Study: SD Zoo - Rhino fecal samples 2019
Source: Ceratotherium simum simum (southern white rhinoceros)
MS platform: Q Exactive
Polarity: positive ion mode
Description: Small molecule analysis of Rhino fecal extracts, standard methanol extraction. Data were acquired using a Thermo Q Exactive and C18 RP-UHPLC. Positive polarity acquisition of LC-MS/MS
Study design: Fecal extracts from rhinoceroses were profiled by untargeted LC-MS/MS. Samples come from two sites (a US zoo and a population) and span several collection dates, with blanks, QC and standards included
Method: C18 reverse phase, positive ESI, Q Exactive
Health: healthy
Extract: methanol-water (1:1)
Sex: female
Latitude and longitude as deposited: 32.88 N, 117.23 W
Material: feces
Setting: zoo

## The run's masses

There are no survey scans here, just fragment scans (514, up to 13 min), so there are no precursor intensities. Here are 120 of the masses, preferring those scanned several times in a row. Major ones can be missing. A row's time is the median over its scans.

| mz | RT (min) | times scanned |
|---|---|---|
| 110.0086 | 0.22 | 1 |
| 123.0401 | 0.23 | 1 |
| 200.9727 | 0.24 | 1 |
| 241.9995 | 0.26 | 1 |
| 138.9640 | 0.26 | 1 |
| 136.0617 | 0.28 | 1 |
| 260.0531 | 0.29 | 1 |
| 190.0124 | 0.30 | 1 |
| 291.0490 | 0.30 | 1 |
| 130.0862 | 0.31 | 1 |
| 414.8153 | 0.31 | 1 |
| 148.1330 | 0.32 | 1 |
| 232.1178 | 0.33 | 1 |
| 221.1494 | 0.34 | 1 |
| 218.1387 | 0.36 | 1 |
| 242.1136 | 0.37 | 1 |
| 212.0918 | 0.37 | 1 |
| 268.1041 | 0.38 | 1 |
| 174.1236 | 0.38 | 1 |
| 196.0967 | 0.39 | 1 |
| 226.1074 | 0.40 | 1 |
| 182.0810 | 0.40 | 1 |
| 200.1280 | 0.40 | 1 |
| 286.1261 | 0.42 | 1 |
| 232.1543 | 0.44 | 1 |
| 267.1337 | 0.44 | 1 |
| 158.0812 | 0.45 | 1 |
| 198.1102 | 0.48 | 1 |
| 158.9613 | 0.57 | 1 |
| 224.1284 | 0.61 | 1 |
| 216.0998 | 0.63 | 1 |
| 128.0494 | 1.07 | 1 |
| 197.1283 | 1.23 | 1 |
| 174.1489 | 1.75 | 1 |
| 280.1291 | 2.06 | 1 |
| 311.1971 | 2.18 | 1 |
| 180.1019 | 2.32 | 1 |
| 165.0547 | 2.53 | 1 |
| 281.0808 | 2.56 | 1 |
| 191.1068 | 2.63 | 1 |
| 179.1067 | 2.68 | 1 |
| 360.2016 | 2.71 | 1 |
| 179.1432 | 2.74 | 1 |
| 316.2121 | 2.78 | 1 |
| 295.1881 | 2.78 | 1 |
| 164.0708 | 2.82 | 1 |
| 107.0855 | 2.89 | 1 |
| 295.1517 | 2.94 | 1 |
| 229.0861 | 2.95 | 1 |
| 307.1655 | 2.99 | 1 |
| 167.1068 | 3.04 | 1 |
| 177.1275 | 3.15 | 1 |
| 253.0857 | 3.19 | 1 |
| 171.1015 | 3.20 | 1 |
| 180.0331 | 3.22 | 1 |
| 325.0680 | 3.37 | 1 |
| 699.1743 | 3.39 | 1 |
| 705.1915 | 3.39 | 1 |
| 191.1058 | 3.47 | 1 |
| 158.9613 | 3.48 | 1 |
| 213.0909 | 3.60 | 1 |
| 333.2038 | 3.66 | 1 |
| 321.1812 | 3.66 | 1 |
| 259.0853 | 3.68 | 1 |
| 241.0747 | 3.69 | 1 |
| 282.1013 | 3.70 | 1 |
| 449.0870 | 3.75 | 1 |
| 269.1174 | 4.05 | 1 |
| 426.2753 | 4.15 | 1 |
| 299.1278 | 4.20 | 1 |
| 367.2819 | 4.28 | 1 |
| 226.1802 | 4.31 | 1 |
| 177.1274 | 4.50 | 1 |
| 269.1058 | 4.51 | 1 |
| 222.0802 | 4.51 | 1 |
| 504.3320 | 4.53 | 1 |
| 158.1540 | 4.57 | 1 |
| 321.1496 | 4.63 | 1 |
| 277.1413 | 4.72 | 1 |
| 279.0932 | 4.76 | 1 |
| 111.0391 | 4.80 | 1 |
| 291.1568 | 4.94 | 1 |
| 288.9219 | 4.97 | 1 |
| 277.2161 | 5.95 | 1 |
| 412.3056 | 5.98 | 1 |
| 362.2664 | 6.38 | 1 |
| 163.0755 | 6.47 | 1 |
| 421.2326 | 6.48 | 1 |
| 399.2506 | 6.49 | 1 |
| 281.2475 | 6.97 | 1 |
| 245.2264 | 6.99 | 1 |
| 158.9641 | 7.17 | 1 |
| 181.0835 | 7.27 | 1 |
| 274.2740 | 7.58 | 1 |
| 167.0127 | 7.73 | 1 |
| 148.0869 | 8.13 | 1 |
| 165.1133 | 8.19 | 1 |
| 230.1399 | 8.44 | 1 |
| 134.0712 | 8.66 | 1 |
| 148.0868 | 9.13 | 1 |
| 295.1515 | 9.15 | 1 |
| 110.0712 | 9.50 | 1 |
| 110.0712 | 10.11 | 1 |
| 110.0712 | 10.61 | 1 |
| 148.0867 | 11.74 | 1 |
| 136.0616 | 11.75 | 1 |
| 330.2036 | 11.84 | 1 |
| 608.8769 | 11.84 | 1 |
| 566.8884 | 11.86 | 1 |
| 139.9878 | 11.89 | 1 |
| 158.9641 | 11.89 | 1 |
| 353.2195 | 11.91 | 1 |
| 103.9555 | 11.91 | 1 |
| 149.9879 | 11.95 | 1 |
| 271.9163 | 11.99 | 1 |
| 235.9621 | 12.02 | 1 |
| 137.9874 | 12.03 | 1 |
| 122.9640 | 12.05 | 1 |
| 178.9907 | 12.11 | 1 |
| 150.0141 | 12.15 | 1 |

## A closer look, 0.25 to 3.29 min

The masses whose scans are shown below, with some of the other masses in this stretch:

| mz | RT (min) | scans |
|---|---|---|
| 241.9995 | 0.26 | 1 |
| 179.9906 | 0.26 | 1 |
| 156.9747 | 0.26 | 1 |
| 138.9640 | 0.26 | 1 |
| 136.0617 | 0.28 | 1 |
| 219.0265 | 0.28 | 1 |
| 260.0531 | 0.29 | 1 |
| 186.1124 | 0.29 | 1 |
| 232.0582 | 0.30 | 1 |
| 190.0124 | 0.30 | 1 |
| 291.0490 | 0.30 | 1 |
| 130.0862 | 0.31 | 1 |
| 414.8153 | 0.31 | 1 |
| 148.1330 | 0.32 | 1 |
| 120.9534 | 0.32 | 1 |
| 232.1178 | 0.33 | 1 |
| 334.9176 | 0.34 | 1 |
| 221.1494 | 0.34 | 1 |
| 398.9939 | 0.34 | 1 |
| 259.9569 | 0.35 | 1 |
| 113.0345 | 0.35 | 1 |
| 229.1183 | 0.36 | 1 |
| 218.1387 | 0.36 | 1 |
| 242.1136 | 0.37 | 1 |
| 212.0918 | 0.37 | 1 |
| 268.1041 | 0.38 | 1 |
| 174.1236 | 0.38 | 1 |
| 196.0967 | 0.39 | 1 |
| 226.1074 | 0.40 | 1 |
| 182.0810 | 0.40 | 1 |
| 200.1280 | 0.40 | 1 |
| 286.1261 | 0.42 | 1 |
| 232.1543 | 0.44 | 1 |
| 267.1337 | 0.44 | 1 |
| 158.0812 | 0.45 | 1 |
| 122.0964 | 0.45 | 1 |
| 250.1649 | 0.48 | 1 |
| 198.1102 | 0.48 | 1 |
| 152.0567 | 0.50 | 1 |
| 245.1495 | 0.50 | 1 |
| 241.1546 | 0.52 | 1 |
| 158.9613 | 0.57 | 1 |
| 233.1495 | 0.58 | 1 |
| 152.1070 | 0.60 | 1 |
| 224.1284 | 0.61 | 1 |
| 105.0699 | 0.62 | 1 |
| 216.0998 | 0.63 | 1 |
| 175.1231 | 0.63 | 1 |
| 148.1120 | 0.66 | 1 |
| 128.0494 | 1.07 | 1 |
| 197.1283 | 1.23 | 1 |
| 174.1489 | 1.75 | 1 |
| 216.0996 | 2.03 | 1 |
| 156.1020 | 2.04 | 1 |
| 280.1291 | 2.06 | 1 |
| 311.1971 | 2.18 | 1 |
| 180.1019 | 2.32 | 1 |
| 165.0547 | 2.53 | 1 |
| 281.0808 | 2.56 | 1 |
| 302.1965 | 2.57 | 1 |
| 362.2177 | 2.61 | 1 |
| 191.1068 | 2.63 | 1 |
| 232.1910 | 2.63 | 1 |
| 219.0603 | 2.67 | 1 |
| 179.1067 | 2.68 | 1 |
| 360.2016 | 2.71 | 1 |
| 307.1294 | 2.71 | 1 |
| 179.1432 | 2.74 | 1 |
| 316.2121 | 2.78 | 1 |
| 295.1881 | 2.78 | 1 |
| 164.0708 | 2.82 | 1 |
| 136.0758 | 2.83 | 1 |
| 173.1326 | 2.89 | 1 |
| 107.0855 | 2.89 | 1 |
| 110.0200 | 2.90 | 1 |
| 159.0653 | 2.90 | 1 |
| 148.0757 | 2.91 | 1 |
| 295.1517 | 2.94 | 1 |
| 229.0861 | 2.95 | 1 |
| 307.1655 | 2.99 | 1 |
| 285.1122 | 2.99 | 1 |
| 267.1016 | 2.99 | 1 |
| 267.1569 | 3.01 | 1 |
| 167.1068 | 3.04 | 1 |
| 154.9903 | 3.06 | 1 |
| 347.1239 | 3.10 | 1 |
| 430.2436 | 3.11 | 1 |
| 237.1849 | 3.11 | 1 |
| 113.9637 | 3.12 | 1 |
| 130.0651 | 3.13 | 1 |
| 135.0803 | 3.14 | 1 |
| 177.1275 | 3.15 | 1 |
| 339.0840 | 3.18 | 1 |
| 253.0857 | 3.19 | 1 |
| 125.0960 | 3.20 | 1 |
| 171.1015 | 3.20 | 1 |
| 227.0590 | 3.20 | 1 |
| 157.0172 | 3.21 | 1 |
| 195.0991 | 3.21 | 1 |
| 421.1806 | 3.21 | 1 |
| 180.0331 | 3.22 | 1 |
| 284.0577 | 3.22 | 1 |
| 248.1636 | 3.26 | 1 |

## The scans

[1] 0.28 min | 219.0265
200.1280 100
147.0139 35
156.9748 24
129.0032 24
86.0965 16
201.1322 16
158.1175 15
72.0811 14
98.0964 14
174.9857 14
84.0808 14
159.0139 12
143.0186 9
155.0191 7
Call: Formula: undetermined. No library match.

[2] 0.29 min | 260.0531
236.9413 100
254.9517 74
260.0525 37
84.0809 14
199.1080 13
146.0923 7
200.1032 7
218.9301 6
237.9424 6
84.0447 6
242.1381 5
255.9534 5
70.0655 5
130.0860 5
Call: Best ion formula, uncertain: C8H15KNO6+. Another ion of the same compound would help confirm this. Some main peaks are unassigned, so the spectrum may be mixed.

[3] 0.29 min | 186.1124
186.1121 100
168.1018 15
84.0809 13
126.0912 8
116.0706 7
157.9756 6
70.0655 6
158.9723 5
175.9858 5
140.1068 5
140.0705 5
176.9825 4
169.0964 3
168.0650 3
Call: Likely formula C9H15NO3 ([M+H]+, ion C9H16NO3+). Estimated probability 0.79.
Peak assignments: 70.0655 C4H8N+ (C5H8O3 lost); 84.0809 C5H10N+ (C4H6O3 lost); 116.0706 C5H10NO2+ (C4H6O lost); 126.0912 C7H12NO+ (C2H4O2 lost); 140.0705 C7H10NO2+ (C2H6O lost); 140.1068 C8H14NO+ (CH2O2 lost); 168.1018 C9H14NO2+ (H2O lost); 186.1121 C9H16NO3+ (precursor)

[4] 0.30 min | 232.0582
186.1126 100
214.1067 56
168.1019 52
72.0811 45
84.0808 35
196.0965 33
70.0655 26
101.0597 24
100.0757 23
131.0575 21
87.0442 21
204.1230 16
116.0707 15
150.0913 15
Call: Best ion formula, uncertain: C10H11NNaO4+. Another ion of the same compound would help confirm this.

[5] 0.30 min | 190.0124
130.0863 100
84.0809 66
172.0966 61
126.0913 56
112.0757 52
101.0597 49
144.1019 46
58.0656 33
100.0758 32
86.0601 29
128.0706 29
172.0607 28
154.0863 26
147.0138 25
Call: Formula: undetermined. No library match.

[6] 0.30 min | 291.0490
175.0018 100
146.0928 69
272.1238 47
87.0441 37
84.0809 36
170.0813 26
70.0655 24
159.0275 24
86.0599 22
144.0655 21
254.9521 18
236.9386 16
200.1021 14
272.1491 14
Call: Tentatively Deoxyinosine, O=c1[nH]cnc2c1ncn2C1CC(O)C(CO)O1 (C10H12N4O4, [M+K]+). Estimated probability 0.67.
Structure candidates for C10H12N4O4 [M+K]+, most likely first: Deoxyinosine, O=c1[nH]cnc2c1ncn2C1CC(O)C(CO)O1 (67%); other (33%)
Peak assignments: 70.0655 C4H8N+; 84.0809 C5H10N+; 86.0599 C4H8NO+; 87.0441 C4H7O2+; 144.0655 C6H10NO3+ (C4H2KN3O lost); 170.0813 C8H12NO3+ (C2KN3O lost)

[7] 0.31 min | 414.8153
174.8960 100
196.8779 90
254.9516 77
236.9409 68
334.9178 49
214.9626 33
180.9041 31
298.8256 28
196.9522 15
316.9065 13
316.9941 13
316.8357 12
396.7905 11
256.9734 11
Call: Reads as inorganic or metal-containing ion. Estimated probability 0.65.

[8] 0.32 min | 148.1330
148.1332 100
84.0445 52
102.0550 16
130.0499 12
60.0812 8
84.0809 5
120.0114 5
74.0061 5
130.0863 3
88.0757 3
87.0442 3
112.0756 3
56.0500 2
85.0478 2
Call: Best ion formula, uncertain: C7H18NO2+. The call may need more than this one scan.

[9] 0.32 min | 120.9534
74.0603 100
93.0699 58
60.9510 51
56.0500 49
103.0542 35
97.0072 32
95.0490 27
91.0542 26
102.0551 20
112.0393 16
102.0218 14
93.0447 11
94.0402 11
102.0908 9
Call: Formula: undetermined. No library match.

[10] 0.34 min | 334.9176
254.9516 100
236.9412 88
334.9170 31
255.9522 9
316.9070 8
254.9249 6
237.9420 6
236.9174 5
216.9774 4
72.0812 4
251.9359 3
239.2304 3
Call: Reads as inorganic or metal-containing ion. Estimated probability 0.80.

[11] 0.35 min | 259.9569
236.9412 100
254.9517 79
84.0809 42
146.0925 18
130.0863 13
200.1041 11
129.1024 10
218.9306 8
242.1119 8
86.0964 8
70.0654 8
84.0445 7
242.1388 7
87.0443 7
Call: Formula: undetermined. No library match.

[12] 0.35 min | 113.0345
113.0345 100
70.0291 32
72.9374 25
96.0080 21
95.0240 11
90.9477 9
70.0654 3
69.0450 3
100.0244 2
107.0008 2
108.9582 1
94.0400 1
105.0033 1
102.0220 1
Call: [M+H]+ of C4H4N2O2, probably Uracil, O=c1cc[nH]c(=O)[nH]1. Estimated probability 0.78. Likely class: Diazines.
Structure candidates for C4H4N2O2 [M+H]+, most likely first: Uracil, O=c1cc[nH]c(=O)[nH]1 (78%); other (22%)
Peak assignments: 69.0450 C3H5N2+ (CO2 lost); 70.0291 C3H4NO+ (HNCO lost); 95.0240 C4H3N2O+ (H2O lost); 96.0080 C4H2NO2+ (NH3 lost); 113.0345 C4H5N2O2+ (precursor)

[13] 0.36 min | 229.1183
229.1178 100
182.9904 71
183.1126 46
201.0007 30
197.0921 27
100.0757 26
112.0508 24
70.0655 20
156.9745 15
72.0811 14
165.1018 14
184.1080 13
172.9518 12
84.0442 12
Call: Ion formula C10H17N2O4+; adduct and structure open. Estimated probability 1.00. Likely class: Carboxylic acids and derivatives.
Peak assignments: 70.0655 C4H8N+ (C6H9NO4 lost); 72.0811 C4H10N+ (C6H7NO4 lost); 84.0442 C4H6NO+ (C6H11NO3 lost); 100.0757 C5H10NO+ (C5H7NO3 lost); 165.1018 C9H13N2O+ (CH2O2 + H2O lost); 183.1126 C9H15N2O2+ (CH2O2 lost); 197.0921 C9H13N2O3+ (CH4O lost); 229.1178 C10H17N2O4+ (precursor)

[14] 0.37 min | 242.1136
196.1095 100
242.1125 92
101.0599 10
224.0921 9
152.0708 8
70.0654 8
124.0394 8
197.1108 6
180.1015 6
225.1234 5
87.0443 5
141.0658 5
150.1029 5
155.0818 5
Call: Likely formula C10H15N3O4 ([M+H]+, ion C10H16N3O4+).

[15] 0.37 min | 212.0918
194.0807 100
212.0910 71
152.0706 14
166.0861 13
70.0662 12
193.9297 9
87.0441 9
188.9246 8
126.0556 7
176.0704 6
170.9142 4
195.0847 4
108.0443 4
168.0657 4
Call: Likely formula C10H13NO4 ([M+H]+, ion C10H14NO4+). Estimated probability 0.89.
Structure candidates for C10H13NO4 [M+H]+, most likely first: 4-[2-formyl-5-(hydroxymethyl)pyrrol-1-yl]butanoic acid, O=Cc1ccc(CO)n1CCCC(=O)O (31%); other (69%)
Peak assignments: 87.0441 C4H7O2+ (C6H7NO2 lost); 126.0556 C6H8NO2+ (C4H6O2 lost); 152.0706 C8H10NO2+ (C2H4O2 lost); 166.0861 C9H12NO2+ (CH2O2 lost); 176.0704 C10H10NO2+ (2 H2O lost); 194.0807 C10H12NO3+ (H2O lost); 212.0910 C10H14NO4+ (precursor)

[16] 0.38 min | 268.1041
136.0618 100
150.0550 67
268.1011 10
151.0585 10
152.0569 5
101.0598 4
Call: [M+H]+ of C10H13N5O4, probably Adenosine, Nc1ncnc2c1ncn2C1OC(CO)C(O)C1O. Estimated probability 0.76. Likely class: Purine nucleosides.
Structure candidates for C10H13N5O4 [M+H]+, most likely first: Adenosine, Nc1ncnc2c1ncn2C1OC(CO)C(O)C1O (76%); other (24%)
Peak assignments: 136.0618 C5H6N5+ protonated adenine; 150.0550 C8H8NO2+ (C2H6N4O2 lost); 268.1011 C10H14N5O4+ (precursor)

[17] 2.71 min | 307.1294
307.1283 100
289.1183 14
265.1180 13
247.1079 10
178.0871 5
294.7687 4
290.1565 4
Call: Likely formula C15H18N2O5 ([M+H]+, ion C15H19N2O5+). Estimated probability 0.86.
Peak assignments: 178.0871 C10H12NO2+ (C5H7NO3 lost); 247.1079 C13H15N2O3+ (C2H4O2 lost); 265.1180 C13H17N2O4+ (C2H2O lost); 289.1183 C15H17N2O4+ (H2O lost); 307.1283 C15H19N2O5+ (precursor)

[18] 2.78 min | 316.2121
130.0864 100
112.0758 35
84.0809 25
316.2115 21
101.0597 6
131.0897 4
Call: Likely formula C16H29NO5 ([M+H]+, ion C16H30NO5+). Estimated probability 0.73.
Peak assignments: 84.0809 C5H10N+; 101.0597 C5H9O2+; 112.0758 C6H10NO+; 130.0864 C6H12NO2+ (C10H18O3 lost); 316.2115 C16H30NO5+ (precursor)

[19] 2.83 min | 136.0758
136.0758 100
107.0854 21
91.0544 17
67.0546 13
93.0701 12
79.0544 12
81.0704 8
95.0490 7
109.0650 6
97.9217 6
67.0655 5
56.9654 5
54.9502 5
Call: Ion formula C8H10NO+; adduct and structure open. Estimated probability 1.00.
Peak assignments: 67.0546 C5H7+ (C3H3NO lost); 79.0544 C6H7+ (C2H3NO lost); 81.0704 C6H9+ (C2HNO lost); 91.0544 C7H7+ (CH3NO lost); 93.0701 C7H9+ (HNCO lost); 95.0490 C6H7O+ (C2H3N lost); 109.0650 C7H9O+ (HCN lost); 136.0758 C8H10NO+ (precursor)

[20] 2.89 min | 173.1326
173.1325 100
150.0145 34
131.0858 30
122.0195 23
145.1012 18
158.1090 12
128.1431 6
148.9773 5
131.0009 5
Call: Ion formula C13H17+; adduct and structure open.

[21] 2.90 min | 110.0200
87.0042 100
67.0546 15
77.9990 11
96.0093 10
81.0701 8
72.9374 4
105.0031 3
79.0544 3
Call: Reads as inorganic or metal-containing ion. This scan alone may not settle the call. Estimated probability 0.90.

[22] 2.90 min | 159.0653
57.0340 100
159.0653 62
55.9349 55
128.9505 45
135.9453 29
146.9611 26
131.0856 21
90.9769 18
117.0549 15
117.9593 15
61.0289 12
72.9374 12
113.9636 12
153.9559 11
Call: Best ion formula, uncertain: C7H11O4+. Possibly formed in the source.

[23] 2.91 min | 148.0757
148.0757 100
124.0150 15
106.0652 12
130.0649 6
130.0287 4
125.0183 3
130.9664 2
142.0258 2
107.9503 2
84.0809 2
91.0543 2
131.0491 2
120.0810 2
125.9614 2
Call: Ion formula C9H10NO+; adduct and structure open.

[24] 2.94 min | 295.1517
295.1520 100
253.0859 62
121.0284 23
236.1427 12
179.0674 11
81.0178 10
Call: Best ion formula, uncertain: C14H24NaO5+. This scan alone may not settle the call.

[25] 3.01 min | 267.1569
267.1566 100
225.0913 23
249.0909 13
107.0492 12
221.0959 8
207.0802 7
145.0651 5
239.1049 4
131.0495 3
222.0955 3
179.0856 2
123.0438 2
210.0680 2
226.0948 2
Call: Ion formula C13H24NaO4+; adduct and structure open. Another ion of the same compound would help confirm this.

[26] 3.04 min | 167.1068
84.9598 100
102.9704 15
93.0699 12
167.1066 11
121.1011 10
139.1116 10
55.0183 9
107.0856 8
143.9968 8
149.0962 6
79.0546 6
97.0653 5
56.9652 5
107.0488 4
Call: Ion formula C10H15O2+; adduct and structure open. Some main peaks are unassigned, so the spectrum may be mixed.

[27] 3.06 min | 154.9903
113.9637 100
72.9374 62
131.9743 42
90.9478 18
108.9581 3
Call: Reads as inorganic or metal-containing ion. Estimated probability 0.80.

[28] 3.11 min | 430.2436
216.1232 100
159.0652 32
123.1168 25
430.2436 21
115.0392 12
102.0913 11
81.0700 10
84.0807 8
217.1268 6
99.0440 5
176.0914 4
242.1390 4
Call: [M+H]+ of C21H35NO8, probably COC(=O)CCC(=O)OCCN1C(C)(C)CC(OC(=O)CCC(=O)OC)CC1(C)C. Estimated probability 0.78. Likely class: Carboxylic acids and derivatives.
Structure candidates for C21H35NO8 [M+H]+, most likely first: COC(=O)CCC(=O)OCCN1C(C)(C)CC(OC(=O)CCC(=O)OC)CC1(C)C (78%); other (22%)
Peak assignments: 81.0700 C6H9+; 84.0807 C5H10N+ tetrahydropyridinium (piperidine type); 99.0440 C5H7O2+; 102.0913 C5H12NO+; 115.0392 C5H7O3+ (piece *C(=O)CCC(=O)OC); 123.1168 C9H15+; 159.0652 C7H11O4+ (piece *CCOC(=O)CCC(=O)OC); 176.0914 C7H14NO4+; 216.1232 C10H18NO4+; 430.2436 C21H36NO8+ (precursor)

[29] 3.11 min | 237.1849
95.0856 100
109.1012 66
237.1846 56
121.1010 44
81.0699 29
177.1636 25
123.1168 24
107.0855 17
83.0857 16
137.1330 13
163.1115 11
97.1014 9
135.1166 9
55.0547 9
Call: Likely formula C15H24O2 ([M+H]+, ion C15H25O2+). Estimated probability 0.86.
Peak assignments: 55.0547 C4H7+ (C11H18O2 lost); 81.0699 C6H9+ (C9H16O2 lost); 83.0857 C6H11+ (C9H14O2 lost); 95.0856 C7H11+ (C8H14O2 lost); 97.1014 C7H13+ (C8H12O2 lost); 107.0855 C8H11+ (C7H14O2 lost); 109.1012 C8H13+ (C7H12O2 lost); 121.1010 C9H13+ (C6H12O2 lost); 123.1168 C9H15+ (C6H10O2 lost); 135.1166 C10H15+ (C5H10O2 lost); 137.1330 C10H17+ (C5H8O2 lost); 163.1115 C11H15O+ (C4H10O lost); 177.1636 C13H21+ (C2H4O2 lost); 237.1846 C15H25O2+ (precursor)

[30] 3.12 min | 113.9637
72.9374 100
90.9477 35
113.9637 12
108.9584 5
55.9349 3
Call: Reads as iron adduct ion (FeC2H4NO+). Estimated probability 0.97.

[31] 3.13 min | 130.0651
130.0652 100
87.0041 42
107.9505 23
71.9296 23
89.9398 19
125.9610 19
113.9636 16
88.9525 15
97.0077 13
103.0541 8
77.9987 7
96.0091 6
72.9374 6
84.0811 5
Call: Ion formula C9H8N+; adduct and structure open. Another ion of the same compound would help confirm this. Some main peaks are unassigned, so the spectrum may be mixed.

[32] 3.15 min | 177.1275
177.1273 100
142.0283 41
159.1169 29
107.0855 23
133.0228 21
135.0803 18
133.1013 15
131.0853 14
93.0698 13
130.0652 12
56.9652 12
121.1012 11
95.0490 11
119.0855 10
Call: Ion formula C12H17O+; adduct and structure open. Estimated probability 0.99.
Peak assignments: 93.0698 C7H9+ (C5H8O lost); 95.0490 C6H7O+ (C6H10 lost); 107.0855 C8H11+ (C4H6O lost); 119.0855 C9H11+ (C3H6O lost); 121.1012 C9H13+ (C3H4O lost); 131.0853 C10H11+ (C2H6O lost); 133.1013 C10H13+ (C2H4O lost); 135.0803 C9H11O+ (C3H6 lost); 159.1169 C12H15+ (H2O lost); 177.1273 C12H17O+ (precursor)

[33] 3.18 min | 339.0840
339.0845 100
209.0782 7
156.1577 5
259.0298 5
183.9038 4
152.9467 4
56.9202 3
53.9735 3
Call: Best ion formula, uncertain: C17H16NaO6+. This scan alone may not settle the call.

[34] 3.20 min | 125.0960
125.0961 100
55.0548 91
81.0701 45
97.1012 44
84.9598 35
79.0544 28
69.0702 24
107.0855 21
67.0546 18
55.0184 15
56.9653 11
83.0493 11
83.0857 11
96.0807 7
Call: Likely formula C8H12O ([M+H]+, ion C8H13O+). Estimated probability 0.79.
Peak assignments: 55.0184 C3H3O+ (C5H10 lost); 55.0548 C4H7+ (C4H6O lost); 67.0546 C5H7+ (C3H6O lost); 69.0702 C5H9+ (C3H4O lost); 79.0544 C6H7+ (C2H6O lost); 81.0701 C6H9+ (C2H4O lost); 83.0493 C5H7O+ (C3H6 lost); 83.0857 C6H11+ (C2H2O lost); 97.1012 C7H13+ (CO lost); 107.0855 C8H11+ (H2O lost); 125.0961 C8H13O+ (precursor)

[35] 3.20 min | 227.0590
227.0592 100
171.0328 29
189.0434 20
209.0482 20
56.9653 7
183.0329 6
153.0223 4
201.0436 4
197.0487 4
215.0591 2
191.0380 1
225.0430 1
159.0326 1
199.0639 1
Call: Reads as metal adduct ion. Estimated probability 0.97.

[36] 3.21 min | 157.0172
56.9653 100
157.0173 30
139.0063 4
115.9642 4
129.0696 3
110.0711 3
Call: Reads as inorganic or metal-containing ion. Estimated probability 0.80.

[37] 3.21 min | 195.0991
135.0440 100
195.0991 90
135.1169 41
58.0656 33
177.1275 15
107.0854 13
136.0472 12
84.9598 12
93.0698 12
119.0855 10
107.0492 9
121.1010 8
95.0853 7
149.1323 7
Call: Best ion formula, uncertain: C9H16NaO3+. The call may need more than this one scan.

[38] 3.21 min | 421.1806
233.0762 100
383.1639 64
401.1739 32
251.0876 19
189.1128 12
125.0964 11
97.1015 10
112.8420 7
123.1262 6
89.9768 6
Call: Neutral losses: HF to 401.1739. Small ions: 125.0964 C8H13O+, 97.1015 C7H13+. Formula: undetermined. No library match.

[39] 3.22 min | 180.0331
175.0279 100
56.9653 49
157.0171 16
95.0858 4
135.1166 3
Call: Reads as calcium adduct ion (CaC7H10NO2+). Estimated probability 0.60.

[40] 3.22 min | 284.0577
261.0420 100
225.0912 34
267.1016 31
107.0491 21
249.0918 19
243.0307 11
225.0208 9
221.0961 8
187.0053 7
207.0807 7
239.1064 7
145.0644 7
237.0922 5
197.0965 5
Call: Small ions: 145.0644 C10H9O+, 107.0491 C7H7O+. Formula: undetermined. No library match.

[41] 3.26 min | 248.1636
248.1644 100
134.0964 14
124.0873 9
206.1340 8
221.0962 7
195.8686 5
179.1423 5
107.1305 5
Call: Ion formula C15H22NO2+; adduct and structure open. This scan alone may not settle the call. Estimated probability 0.94.
Peak assignments: 134.0964 C9H12N+ (C6H10O2 lost); 179.1423 C12H19O+ (C3H3NO lost); 248.1644 C15H22NO2+ (precursor)

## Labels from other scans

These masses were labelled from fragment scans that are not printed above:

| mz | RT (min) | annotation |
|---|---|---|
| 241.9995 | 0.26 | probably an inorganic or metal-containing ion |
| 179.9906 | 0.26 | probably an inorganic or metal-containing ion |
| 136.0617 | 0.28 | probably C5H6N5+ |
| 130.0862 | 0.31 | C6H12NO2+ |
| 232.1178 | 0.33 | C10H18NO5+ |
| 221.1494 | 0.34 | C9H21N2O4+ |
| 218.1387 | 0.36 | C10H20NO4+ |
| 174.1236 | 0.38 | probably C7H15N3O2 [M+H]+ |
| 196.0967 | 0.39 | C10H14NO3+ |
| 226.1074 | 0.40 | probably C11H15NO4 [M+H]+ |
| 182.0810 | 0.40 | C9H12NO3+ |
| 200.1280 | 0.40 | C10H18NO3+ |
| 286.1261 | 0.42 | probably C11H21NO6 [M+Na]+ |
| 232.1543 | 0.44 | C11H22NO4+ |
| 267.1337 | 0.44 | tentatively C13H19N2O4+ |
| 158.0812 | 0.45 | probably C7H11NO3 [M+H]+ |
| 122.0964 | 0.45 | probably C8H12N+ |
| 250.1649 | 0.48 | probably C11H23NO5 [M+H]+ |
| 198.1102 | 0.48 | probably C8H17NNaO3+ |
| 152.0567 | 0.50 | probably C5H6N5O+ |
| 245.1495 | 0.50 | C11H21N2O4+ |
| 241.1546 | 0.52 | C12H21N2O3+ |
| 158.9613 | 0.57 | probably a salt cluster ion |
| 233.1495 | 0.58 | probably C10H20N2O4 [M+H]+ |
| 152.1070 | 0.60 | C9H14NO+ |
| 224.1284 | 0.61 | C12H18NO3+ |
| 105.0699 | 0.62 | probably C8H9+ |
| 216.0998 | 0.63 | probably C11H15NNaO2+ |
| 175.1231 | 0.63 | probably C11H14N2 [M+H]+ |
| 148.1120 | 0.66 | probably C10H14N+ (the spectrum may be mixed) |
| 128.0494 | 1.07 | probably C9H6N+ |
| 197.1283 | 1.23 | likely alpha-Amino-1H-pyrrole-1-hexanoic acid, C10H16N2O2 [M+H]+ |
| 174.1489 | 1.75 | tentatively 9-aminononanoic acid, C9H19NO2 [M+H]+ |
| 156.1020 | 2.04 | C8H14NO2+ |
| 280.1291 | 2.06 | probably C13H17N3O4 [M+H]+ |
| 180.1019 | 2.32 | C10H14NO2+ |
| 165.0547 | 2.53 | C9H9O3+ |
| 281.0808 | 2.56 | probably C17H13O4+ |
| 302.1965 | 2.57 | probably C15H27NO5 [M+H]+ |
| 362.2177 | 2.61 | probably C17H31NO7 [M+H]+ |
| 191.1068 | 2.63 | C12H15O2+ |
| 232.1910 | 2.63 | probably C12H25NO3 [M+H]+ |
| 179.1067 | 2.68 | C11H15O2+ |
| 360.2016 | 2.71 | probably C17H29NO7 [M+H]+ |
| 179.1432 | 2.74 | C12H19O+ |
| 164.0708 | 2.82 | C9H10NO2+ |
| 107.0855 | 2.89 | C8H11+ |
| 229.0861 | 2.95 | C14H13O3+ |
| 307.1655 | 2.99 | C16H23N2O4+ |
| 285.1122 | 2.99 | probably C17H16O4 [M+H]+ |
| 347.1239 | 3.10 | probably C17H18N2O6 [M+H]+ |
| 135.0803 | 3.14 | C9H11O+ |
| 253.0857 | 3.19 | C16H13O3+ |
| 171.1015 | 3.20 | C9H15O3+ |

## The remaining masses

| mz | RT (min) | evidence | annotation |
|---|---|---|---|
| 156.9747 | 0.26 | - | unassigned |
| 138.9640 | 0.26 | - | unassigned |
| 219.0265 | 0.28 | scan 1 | unassigned |
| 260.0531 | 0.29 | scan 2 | tentatively C8H15KNO6+ (the spectrum may be mixed) |
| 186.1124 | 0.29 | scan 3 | probably C9H15NO3 [M+H]+ |
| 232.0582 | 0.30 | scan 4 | tentatively C10H11NNaO4+ |
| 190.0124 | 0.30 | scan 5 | unassigned |
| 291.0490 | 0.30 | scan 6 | tentatively Deoxyinosine, C10H12N4O4 [M+K]+ |
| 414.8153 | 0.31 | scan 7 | probably an inorganic or metal-containing ion |
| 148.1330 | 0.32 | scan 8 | tentatively C7H18NO2+ |
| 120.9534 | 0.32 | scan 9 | unassigned |
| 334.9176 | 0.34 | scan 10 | probably an inorganic or metal-containing ion |
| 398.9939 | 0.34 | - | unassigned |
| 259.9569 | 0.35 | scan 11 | unassigned |
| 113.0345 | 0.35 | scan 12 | likely Uracil, C4H4N2O2 [M+H]+ |
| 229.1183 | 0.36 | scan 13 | C10H17N2O4+ |
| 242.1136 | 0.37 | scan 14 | probably C10H15N3O4 [M+H]+ |
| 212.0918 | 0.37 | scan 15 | probably C10H13NO4 [M+H]+ |
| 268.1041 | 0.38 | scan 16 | likely Adenosine, C10H13N5O4 [M+H]+ |
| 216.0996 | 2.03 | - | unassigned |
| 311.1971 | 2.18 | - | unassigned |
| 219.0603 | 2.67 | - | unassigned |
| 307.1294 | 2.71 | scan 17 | probably C15H18N2O5 [M+H]+ |
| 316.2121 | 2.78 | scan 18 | probably C16H29NO5 [M+H]+ |
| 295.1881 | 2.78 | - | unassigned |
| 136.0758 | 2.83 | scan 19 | C8H10NO+ |
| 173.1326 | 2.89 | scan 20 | probably C13H17+ |
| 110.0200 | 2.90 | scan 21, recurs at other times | probably an inorganic or metal-containing ion (perhaps background, or a peak's tail) |
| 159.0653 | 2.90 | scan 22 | tentatively C7H11O4+ |
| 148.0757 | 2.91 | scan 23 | probably C9H10NO+ |
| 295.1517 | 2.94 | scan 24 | tentatively C14H24NaO5+ |
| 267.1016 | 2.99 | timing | probably [M+H-H2O]+ of the molecule that gives 285.1122 (C17H16O4) |
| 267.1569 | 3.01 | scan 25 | probably C13H24NaO4+ |
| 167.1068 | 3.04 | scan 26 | probably C10H15O2+ (the spectrum may be mixed) |
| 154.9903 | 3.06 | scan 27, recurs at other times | probably an inorganic or metal-containing ion (perhaps background, or a peak's tail) |
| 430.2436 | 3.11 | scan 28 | likely COC(=O)CCC(=O)OCCN1C(C)(C)CC(OC(=O)CCC(=O)OC)CC1(C)C, C21H35NO8 [M+H]+, usually a lab contaminant |
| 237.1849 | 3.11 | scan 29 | probably C15H24O2 [M+H]+ |
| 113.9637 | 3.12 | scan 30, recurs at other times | probably an iron adduct ion (perhaps background, or a peak's tail) |
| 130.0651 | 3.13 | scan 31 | probably C9H8N+ (the spectrum may be mixed) |
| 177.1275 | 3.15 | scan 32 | C12H17O+ |
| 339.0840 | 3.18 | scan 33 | tentatively C17H16NaO6+ |
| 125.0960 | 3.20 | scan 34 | probably C8H12O [M+H]+ |
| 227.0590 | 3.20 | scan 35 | probably a metal adduct ion |
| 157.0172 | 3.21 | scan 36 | probably an inorganic or metal-containing ion |
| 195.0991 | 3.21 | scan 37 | tentatively C9H16NaO3+ |
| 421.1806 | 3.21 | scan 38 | unassigned |
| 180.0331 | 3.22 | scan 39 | probably a calcium adduct ion |
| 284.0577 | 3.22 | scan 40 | unassigned |
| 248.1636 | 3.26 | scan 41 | probably C15H22NO2+ |

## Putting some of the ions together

- At 2.99 min, 2 masses probably come from one molecule, C17H16O4: 285.1122 [M+H]+ and 267.1016 [M+H-H2O]+.